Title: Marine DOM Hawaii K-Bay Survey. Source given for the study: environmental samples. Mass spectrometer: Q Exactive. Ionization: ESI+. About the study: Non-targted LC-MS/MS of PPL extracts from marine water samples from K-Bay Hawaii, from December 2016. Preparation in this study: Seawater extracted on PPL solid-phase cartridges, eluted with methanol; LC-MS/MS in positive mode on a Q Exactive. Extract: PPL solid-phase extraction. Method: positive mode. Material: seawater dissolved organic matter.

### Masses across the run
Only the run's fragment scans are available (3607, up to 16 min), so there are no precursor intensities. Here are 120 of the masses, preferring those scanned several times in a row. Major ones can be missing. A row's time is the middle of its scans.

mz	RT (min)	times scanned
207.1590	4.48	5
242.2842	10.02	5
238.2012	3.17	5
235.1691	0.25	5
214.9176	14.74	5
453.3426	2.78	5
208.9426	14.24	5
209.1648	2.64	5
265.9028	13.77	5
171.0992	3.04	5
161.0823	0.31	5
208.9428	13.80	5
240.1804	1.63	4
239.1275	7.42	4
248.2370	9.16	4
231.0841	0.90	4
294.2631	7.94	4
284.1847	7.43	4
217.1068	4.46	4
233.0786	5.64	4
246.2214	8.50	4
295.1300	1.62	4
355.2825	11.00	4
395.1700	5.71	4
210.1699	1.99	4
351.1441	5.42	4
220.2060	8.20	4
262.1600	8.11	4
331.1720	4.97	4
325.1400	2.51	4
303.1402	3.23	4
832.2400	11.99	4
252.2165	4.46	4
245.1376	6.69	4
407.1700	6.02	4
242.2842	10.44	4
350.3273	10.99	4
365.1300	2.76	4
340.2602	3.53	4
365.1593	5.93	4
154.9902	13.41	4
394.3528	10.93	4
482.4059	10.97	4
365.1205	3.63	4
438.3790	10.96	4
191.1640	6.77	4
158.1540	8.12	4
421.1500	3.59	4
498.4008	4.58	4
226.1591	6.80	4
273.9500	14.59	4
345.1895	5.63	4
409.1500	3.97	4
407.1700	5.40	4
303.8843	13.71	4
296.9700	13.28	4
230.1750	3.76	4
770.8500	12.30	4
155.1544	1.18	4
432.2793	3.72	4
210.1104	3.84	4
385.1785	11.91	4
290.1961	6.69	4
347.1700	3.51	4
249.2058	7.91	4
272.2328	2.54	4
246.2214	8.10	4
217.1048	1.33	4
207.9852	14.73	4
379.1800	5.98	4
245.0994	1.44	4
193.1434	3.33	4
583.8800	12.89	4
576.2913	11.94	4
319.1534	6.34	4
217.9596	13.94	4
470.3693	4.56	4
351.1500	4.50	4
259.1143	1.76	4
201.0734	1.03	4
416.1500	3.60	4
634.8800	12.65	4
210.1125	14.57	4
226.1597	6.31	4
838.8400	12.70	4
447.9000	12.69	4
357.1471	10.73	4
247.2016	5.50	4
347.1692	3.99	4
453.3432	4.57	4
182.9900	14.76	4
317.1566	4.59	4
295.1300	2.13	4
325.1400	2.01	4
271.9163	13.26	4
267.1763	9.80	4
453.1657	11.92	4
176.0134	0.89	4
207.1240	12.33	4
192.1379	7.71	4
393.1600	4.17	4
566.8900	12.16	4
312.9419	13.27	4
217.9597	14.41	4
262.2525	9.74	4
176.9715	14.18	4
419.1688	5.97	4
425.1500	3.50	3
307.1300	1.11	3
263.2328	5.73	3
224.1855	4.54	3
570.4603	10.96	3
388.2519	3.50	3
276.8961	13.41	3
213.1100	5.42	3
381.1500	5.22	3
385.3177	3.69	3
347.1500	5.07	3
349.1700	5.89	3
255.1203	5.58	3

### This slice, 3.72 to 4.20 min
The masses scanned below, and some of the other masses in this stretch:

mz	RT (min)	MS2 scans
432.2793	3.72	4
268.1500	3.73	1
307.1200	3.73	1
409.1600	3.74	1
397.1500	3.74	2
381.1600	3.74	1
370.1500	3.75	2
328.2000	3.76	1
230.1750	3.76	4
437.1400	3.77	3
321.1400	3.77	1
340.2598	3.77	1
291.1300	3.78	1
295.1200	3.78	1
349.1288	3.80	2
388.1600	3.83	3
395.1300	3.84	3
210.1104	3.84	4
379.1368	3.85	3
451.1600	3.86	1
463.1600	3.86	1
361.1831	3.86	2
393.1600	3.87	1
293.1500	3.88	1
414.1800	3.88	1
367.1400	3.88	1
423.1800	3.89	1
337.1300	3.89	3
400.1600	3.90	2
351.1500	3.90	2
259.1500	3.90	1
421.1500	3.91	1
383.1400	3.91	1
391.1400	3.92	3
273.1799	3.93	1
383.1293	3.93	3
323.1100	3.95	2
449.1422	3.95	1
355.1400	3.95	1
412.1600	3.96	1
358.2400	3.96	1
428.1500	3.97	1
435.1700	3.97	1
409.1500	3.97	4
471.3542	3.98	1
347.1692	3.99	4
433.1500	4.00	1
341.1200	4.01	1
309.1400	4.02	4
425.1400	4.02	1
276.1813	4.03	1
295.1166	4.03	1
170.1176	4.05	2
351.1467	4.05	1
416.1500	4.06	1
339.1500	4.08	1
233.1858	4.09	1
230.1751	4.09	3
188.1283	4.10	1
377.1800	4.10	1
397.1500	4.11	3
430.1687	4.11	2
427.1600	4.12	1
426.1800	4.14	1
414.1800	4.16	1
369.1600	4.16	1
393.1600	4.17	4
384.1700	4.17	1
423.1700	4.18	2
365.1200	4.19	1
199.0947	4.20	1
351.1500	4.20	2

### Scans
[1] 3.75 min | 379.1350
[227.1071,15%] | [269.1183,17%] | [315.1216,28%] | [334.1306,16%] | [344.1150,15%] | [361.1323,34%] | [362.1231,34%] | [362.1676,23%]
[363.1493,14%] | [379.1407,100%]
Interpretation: No confident match or formula.

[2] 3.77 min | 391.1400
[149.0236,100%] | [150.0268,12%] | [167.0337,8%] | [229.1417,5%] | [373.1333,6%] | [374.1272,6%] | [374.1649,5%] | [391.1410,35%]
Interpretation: Formula candidates: C19H24N2O5P+ 0.28.

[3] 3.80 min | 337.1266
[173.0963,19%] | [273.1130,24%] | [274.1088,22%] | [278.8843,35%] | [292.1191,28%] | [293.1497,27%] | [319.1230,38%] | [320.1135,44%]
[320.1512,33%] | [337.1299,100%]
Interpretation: Reads as metal adduct ion. (p = 0.66)

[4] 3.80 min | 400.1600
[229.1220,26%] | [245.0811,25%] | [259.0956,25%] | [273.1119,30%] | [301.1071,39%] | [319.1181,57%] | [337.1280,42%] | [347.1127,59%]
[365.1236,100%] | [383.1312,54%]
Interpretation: C18H26NO9+; most likely C18H22O9 as [M+NH4]+. No structure assigned. (p = 0.91).
Peaks:
- 229.1220 = C15H17O2+ (C3H9NO7 lost)
- 259.0956 = C15H15O4+
- 273.1119 = C16H17O4+
- 301.1071 = C17H17O5+
- 319.1181 = C17H19O6+
- 337.1280 = C17H21O7+ (CH5NO2 lost)
- 347.1127 = C18H19O7+ (2 H2O + NH3 lost)
- 365.1236 = C18H21O8+ (H2O + NH3 lost)
- 383.1312 = C18H23O9+ (NH3 lost)

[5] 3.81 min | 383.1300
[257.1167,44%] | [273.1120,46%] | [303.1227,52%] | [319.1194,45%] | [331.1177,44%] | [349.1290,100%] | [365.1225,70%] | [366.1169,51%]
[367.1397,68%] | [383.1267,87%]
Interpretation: Probably not a sample metabolite as such: calcium adduct ion, CaC16H27N2O4S+. (p = 0.70)

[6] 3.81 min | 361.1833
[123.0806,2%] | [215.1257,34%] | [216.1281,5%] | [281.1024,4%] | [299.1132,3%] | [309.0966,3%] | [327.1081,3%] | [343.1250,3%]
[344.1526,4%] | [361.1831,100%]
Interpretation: C15H30NaO8+; most likely C15H30O8 as [M+Na]+. No structure assigned. (p = 0.80).
Peaks:
- 123.0806 = C8H11O+
- 215.1257 = C9H20NaO4+ (C6H10O4 lost)
- 361.1831 = precursor

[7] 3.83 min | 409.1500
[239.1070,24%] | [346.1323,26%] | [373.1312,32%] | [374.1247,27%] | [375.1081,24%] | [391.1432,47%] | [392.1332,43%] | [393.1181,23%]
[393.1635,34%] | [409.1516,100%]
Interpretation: C20H25O9+; most likely C20H24O9 as [M+H]+. No structure assigned. This scan alone may not settle the call. (p = 0.88).
Ranked candidates for C20H24O9 [M+H]+:
- 0.19 Eurycomanone, C=C1C(O)C2(O)OCC34C(CC5C(C)=CC(=O)C(O)C5(C)C23)OC(=O)C(O)C14O
- 0.81 other
Peaks:
- 239.1070 = C16H15O2+ (C4H10O7 lost)
- 375.1081 = C19H19O8+
- 393.1181 = C19H21O9+ (CH4 lost)
- 409.1516 = precursor

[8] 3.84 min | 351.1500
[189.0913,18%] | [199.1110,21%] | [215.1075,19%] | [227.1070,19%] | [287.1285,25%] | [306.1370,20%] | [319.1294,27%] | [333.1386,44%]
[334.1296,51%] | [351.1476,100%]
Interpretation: Mass differences fit H2O to 333.1386.

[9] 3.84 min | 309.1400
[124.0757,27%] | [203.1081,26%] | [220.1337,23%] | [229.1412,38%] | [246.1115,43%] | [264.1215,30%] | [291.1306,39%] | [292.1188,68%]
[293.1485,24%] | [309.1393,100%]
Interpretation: Mass differences fit H2O to 291.1306.

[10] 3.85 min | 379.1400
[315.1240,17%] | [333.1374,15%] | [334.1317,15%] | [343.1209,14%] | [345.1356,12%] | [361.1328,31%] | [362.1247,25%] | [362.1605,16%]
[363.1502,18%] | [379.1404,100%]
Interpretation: C19H23O8+; most likely C19H22O8 as [M+H]+. No structure assigned. (p = 0.77).
Peaks:
- 315.1240 = C18H19O5+ (CH2O2 + H2O lost)
- 379.1404 = precursor

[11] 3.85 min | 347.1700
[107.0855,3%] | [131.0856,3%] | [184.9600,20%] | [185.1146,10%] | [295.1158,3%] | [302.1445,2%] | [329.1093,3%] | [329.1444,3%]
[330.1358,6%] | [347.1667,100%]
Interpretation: Tentative composition C14H28NaO8+. This scan alone may not settle the call.

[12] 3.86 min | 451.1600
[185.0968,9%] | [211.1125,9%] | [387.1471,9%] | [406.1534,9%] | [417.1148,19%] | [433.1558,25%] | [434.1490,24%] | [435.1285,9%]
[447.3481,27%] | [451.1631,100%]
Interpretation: Tentative composition C22H27O10+. (p = 0.57).
Peaks:
- 185.0968 = C13H13O+
- 211.1125 = C15H15O+
- 435.1285 = C21H23O10+ (CH4 lost)
- 451.1631 = precursor

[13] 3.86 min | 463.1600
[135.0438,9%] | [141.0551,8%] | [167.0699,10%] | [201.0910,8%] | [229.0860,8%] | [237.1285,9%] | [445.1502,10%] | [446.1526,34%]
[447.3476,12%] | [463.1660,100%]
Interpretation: Mass differences fit H2O to 445.1502. Low-mass fragments fit 141.0551 C7H9O3+.

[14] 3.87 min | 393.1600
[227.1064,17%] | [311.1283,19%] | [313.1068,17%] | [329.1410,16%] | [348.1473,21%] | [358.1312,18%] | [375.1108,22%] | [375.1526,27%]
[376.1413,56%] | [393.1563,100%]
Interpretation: Unassigned.

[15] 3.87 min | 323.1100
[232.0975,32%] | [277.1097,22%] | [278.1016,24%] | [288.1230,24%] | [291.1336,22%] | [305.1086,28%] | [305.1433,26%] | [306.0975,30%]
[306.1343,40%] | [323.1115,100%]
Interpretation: Unknown.

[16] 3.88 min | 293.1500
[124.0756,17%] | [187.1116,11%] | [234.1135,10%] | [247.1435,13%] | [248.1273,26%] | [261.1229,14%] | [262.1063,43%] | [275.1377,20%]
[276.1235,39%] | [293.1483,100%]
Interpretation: C15H21N2O4+; most likely C15H20N2O4 as [M+H]+. No structure assigned. (p = 0.84).
Ranked candidates for C15H20N2O4 [M+H]+:
- 0.12 Epiderstatin, CC1CC(C)C(O)=NC1=CC(=O)CC1CC(=O)N=C(O)C1
- 0.10 Bripiodionen, CC(C)C1OC(=C2C(=O)C(CC(N)=O)N=C2O)C=CC1C
- 0.78 other
Peaks:
- 124.0756 = C7H10NO+ (C8H11NO3 lost)
- 187.1116 = C13H15O+ (C2H6N2O3 lost)
- 234.1135 = C13H16NO3+ (C2H5NO lost)
- 247.1435 = C14H19N2O2+ (CH2O2 lost)
- 248.1273 = C14H18NO3+ (CH3NO lost)
- 261.1229 = C14H17N2O3+ (CH4O lost)
- 262.1063 = C14H16NO4+ (CH5N lost)
- 275.1377 = C15H19N2O3+ (H2O lost)
- 276.1235 = C15H18NO4+ (NH3 lost)
- 293.1483 = precursor

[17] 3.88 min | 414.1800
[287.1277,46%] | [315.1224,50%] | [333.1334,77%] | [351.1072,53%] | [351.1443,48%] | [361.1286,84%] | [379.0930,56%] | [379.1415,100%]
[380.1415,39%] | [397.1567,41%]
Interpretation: Reads as metal adduct ion. (p = 0.57)

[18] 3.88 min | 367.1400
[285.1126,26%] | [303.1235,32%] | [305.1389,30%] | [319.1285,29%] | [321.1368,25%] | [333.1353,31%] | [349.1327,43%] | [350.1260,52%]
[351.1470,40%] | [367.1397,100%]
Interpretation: Reads as metal adduct ion. (p = 0.66)

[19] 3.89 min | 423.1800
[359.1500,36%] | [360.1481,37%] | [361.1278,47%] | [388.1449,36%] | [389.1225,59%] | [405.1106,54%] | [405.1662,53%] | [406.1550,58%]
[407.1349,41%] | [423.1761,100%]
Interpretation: Mass differences fit NH3 to 406.1550, H2O + NH3 to 388.1449.

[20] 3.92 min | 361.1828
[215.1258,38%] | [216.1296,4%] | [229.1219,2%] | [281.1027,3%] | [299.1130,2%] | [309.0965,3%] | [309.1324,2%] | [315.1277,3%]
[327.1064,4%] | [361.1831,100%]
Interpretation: C15H30NaO8+; most likely C15H30O8 as [M+Na]+. No structure assigned. (p = 0.80).
Peaks:
- 215.1258 = C9H20NaO4+ (C6H10O4 lost)
- 361.1831 = precursor

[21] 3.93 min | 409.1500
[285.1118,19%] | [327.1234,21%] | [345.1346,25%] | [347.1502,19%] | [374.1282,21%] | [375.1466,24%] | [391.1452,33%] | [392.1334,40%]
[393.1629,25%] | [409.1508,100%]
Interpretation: Ion formula C20H25O9+; adduct and structure open. This scan alone may not settle the call. (p = 0.95).
Peaks:
- 285.1118 = C17H17O4+ (C3H8O5 lost)
- 327.1234 = C19H19O5+
- 345.1346 = C19H21O6+ (CH2O2 + H2O lost)
- 347.1502 = C19H23O6+ (CH2O3 lost)
- 409.1508 = precursor

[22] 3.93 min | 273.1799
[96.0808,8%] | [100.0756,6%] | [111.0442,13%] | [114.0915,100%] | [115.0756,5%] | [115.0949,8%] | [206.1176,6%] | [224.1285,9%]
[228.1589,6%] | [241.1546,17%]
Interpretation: C13H25N2O4+; most likely C13H24N2O4 as [M+H]+. No structure assigned. (p = 0.97). Likely class: Fatty Acyls.
Ranked candidates for C13H24N2O4 [M+H]+:
- 0.07 NC(=O)CCCCCNC(=O)CCCCCC(=O)O (in silico)
- 0.05 COC(=O)CCCCC(=O)NCCCCCC(N)=O (in silico)
- 0.88 other
Peaks:
- 96.0808 = C6H10N+ (C7H15NO4 lost)
- 100.0756 = C5H10NO+ (C8H15NO3 lost)
- 111.0442 = C6H7O2+ (C7H18N2O2 lost)
- 114.0915 = C6H12NO+ (C7H13NO3 lost)
- 115.0756 = C6H11O2+ (C7H14N2O2 lost)
- 206.1176 = C12H16NO2+
- 224.1285 = C12H18NO3+
- 228.1589 = C12H22NO3+ (CH3NO lost)
- 241.1546 = C12H21N2O3+ (CH4O lost)

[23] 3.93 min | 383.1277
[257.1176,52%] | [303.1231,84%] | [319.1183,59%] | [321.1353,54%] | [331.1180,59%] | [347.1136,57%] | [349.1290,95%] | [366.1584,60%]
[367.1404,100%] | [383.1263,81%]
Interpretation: Probably not a sample metabolite as such: calcium adduct ion, CaC16H27N2O4S+. (p = 0.70)

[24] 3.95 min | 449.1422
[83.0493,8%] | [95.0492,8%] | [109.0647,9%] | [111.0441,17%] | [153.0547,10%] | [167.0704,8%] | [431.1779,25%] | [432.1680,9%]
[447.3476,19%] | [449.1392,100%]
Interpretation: No annotation.

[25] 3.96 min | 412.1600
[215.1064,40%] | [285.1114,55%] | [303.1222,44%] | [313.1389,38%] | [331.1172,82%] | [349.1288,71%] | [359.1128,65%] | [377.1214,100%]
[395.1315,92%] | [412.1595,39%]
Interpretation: C19H26NO9+; most likely C19H22O9 as [M+NH4]+. No structure assigned. (p = 0.87).
Peaks:
- 215.1064 = C14H15O2+ (C5H11NO7 lost)
- 285.1114 = C17H17O4+
- 303.1222 = C17H19O5+ (C2H7NO4 lost)
- 331.1172 = C18H19O6+
- 349.1288 = C18H21O7+ (CH5NO2 lost)
- 359.1128 = C19H19O7+ (2 H2O + NH3 lost)
- 377.1214 = C19H21O8+ (H2O + NH3 lost)
- 395.1315 = C19H23O9+ (NH3 lost)
- 412.1595 = precursor

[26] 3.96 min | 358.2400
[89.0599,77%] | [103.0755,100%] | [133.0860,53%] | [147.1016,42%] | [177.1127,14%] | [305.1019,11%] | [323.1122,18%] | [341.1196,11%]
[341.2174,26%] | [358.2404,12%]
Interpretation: [M+NH4]+ of C15H32O8; a weak lead is COCCOCCOCCOCCOCCOCCOCCO or something close to it. (p = 0.51). Likely class: Organooxygen compounds.
Ranked candidates for C15H32O8 [M+NH4]+:
- 0.40 COCCOCCOCCOCCOCCOCCOCCO
- 0.60 other
Peaks:
- 89.0599 = C4H9O2+
- 103.0755 = C5H11O2+
- 133.0860 = C6H13O3+
- 147.1016 = C7H15O3+
- 177.1127 = C8H17O4+
- 341.2174 = C15H33O8+ (NH3 lost)
- 358.2404 = precursor

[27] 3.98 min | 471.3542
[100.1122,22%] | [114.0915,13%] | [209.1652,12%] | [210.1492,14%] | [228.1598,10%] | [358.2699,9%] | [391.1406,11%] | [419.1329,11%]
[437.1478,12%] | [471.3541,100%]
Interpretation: C24H47N4O5+; most likely C24H46N4O5 as [M+H]+. No structure assigned. (p = 0.82).
Peaks:
- 100.1122 = C6H14N+
- 114.0915 = C6H12NO+
- 209.1652 = C12H21N2O+
- 210.1492 = C12H20NO2+
- 228.1598 = C12H22NO3+
- 358.2699 = C18H36N3O4+ (C6H11NO lost)
- 471.3541 = precursor

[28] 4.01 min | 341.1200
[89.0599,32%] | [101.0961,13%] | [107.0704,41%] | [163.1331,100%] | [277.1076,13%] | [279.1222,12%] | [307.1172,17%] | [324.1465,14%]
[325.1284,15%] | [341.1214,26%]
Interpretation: Low-mass fragments fit 163.1331 C8H19O3+, 107.0704 C4H11O3+, 89.0599 C4H9O2+.

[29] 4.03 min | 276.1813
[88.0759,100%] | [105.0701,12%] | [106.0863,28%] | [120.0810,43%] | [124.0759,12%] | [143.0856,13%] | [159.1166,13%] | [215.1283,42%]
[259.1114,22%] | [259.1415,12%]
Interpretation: C13H26NO5+; most likely C13H25NO5 as [M+H]+. No structure assigned. This scan alone may not settle the call. (p = 0.81).
Ranked candidates for C13H25NO5 [M+H]+:
- 0.16 O=C(O)CCCCCCCC(=O)OCCNCCO (in silico)
- 0.84 other
Peaks:
- 88.0759 = C4H10NO+ (C9H16O4 lost)
- 105.0701 = C8H9+
- 106.0863 = C4H12NO2+ (C9H14O3 lost)
- 120.0810 = C8H10N+
- 124.0759 = C7H10NO+
- 143.0856 = C11H11+
- 159.1166 = C12H15+
- 215.1283 = C11H19O4+ (C2H7NO lost)

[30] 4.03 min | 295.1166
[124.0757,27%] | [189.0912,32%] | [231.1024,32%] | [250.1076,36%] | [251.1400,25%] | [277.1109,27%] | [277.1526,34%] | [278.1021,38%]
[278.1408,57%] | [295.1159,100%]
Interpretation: Tentative composition C15H19O6+. (p = 0.77).
Peaks:
- 189.0912 = C12H13O2+ (C3H6O4 lost)
- 231.1024 = C14H15O3+ (CH2O2 + H2O lost)
- 295.1159 = precursor

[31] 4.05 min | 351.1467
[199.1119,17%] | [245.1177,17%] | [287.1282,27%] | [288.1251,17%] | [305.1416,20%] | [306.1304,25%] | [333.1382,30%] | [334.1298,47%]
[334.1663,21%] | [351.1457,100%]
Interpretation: Mass differences fit H2O to 333.1382, CH2O2 to 305.1416.

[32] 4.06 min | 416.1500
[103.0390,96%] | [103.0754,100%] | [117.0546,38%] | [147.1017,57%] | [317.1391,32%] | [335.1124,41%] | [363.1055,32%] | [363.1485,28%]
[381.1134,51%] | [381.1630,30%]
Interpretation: Mass differences fit H2O + NH3 to 381.1134. Low-mass fragments fit 117.0546 C5H9O3+, 103.0390 C4H7O3+. Formula candidates: C22H26NO5S+ 0.12.

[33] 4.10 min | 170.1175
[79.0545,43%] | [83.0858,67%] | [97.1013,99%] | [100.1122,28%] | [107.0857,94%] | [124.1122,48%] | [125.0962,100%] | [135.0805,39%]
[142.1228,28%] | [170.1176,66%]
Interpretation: Ion formula C9H16NO2+; adduct and structure open. (p = 1.00).
Peaks:
- 79.0545 = C6H7+ (C3H9NO2 lost)
- 83.0858 = C6H11+ (C3H5NO2 lost)
- 97.1013 = C7H13+ (C2H3NO2 lost)
- 100.1122 = C6H14N+ (C3H2O2 lost)
- 107.0857 = C8H11+ (CH5NO2 lost)
- 124.1122 = C8H14N+ (CH2O2 lost)
- 125.0962 = C8H13O+ (CH3NO lost)
- 135.0805 = C9H11O+ (H2O + NH3 lost)
- 142.1228 = C8H16NO+ (CO lost)
- 170.1176 = precursor

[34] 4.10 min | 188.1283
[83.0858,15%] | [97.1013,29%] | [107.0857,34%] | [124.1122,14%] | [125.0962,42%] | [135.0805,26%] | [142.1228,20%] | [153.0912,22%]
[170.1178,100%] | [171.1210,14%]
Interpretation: Tentatively 9-amino-9-oxononanoic acid, NC(=O)CCCCCCCC(=O)O (C9H17NO3, [M+H]+). (p = 0.53). Likely class: Fatty Acyls.
Ranked candidates for C9H17NO3 [M+H]+:
- 0.53 9-amino-9-oxononanoic acid, NC(=O)CCCCCCCC(=O)O
- 0.07 8-amino-7-oxononanoic acid, CC(N)C(=O)CCCCCC(=O)O
- 0.05 8-amino-2-methyl-8-oxooctanoic acid, CC(CCCCCC(N)=O)C(=O)O
- 0.35 other
Peaks:
- 83.0858 = C6H11+ (C3H7NO3 lost)
- 97.1013 = C7H13+ (C2H5NO3 lost)
- 107.0857 = C8H11+
- 124.1122 = C8H14N+ (CH2O2 + H2O lost)
- 125.0962 = C8H13O+ (CH5NO2 lost)
- 135.0805 = C9H11O+ (2 H2O + NH3 lost)
- 142.1228 = C8H16NO+ (CH2O2 lost)
- 153.0912 = C9H13O2+ (H2O + NH3 lost)
- 170.1178 = C9H16NO2+ (H2O lost)

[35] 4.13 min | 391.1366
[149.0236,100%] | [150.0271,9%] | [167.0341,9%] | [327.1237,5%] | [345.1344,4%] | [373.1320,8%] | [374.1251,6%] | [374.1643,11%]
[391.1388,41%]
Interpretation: Formula candidates: C20H23O8+ 0.16.

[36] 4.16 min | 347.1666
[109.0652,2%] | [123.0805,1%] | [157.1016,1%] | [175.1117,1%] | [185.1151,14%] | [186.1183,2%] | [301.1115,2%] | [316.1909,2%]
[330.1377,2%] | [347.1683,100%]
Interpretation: C14H28NaO8+; most likely C14H28O8 as [M+Na]+. No structure assigned. This scan alone may not settle the call. (p = 0.74).
Peaks:
- 109.0652 = C7H9O+
- 123.0805 = C8H11O+
- 157.1016 = C12H13+
- 175.1117 = C12H15O+
- 185.1151 = C8H18NaO3+ (C6H10O5 lost)
- 347.1683 = precursor

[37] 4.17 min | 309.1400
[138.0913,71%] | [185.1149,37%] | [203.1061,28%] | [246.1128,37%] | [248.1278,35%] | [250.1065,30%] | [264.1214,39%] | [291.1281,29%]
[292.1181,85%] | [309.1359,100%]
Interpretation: Unassigned.

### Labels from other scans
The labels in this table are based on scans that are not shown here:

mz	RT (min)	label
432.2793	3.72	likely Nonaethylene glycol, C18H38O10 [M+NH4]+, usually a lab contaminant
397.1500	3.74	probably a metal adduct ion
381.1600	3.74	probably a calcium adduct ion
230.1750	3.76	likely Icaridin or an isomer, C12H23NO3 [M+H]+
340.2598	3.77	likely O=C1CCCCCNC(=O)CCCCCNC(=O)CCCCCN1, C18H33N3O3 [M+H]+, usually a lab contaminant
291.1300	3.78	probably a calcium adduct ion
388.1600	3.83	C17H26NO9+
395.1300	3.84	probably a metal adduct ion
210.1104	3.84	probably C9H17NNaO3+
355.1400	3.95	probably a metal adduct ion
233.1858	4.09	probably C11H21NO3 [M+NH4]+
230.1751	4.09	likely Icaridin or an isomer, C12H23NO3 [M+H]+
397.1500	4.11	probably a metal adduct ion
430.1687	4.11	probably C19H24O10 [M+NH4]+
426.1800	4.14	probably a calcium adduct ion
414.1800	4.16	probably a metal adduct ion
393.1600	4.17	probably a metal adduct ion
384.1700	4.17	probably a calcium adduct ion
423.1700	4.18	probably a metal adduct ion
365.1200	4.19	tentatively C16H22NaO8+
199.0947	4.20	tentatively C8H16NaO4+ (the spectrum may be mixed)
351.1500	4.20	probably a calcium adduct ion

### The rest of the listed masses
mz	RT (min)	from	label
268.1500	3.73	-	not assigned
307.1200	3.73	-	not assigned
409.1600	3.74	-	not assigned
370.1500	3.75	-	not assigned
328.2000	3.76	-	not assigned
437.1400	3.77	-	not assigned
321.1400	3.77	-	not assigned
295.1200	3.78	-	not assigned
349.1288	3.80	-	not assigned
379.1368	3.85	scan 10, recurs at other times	probably C19H22O8 [M+H]+ (perhaps background, or a peak's tail)
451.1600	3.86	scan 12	tentatively C22H27O10+
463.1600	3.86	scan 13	not assigned
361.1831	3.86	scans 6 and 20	probably C15H30O8 [M+Na]+
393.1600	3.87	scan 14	not assigned
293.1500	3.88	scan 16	probably C15H20N2O4 [M+H]+
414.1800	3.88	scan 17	probably a metal adduct ion
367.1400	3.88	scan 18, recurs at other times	probably a metal adduct ion (perhaps background, or a peak's tail)
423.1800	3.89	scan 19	not assigned
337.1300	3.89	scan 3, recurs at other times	probably a metal adduct ion (perhaps background, or a peak's tail)
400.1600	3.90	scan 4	probably C18H22O9 [M+NH4]+
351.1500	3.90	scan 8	not assigned
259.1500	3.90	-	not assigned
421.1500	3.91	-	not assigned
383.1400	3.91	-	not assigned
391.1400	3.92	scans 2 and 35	not assigned
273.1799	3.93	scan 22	probably C13H24N2O4 [M+H]+
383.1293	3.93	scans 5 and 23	probably a calcium adduct ion
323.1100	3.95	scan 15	not assigned
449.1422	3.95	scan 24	not assigned
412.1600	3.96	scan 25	probably C19H22O9 [M+NH4]+
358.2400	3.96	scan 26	tentatively COCCOCCOCCOCCOCCOCCOCCO or an isomer, C15H32O8 [M+NH4]+, usually a lab contaminant
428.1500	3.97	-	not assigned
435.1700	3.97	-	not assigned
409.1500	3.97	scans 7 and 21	probably C20H24O9 [M+H]+
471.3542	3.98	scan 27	probably C24H46N4O5 [M+H]+
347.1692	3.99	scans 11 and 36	probably C14H28O8 [M+Na]+
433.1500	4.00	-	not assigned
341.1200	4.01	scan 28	not assigned
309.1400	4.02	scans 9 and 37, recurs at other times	not assigned (perhaps background, or a peak's tail)
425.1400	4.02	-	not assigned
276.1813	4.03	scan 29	probably C13H25NO5 [M+H]+
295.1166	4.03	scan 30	tentatively C15H19O6+
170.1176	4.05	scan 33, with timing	probably [M+H-H2O]+ of the molecule that gives 188.1283 (tentatively 9-amino-9-oxononanoic acid)
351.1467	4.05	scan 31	not assigned
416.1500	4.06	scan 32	not assigned
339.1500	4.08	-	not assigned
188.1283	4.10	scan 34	tentatively 9-amino-9-oxononanoic acid, C9H17NO3 [M+H]+
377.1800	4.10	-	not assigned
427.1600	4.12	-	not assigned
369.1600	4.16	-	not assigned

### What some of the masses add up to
- At 4.10 min, 2 masses probably come from one molecule, tentatively 9-amino-9-oxononanoic acid (C9H17NO3): 188.1283 [M+H]+ and 170.1176 [M+H-H2O]+.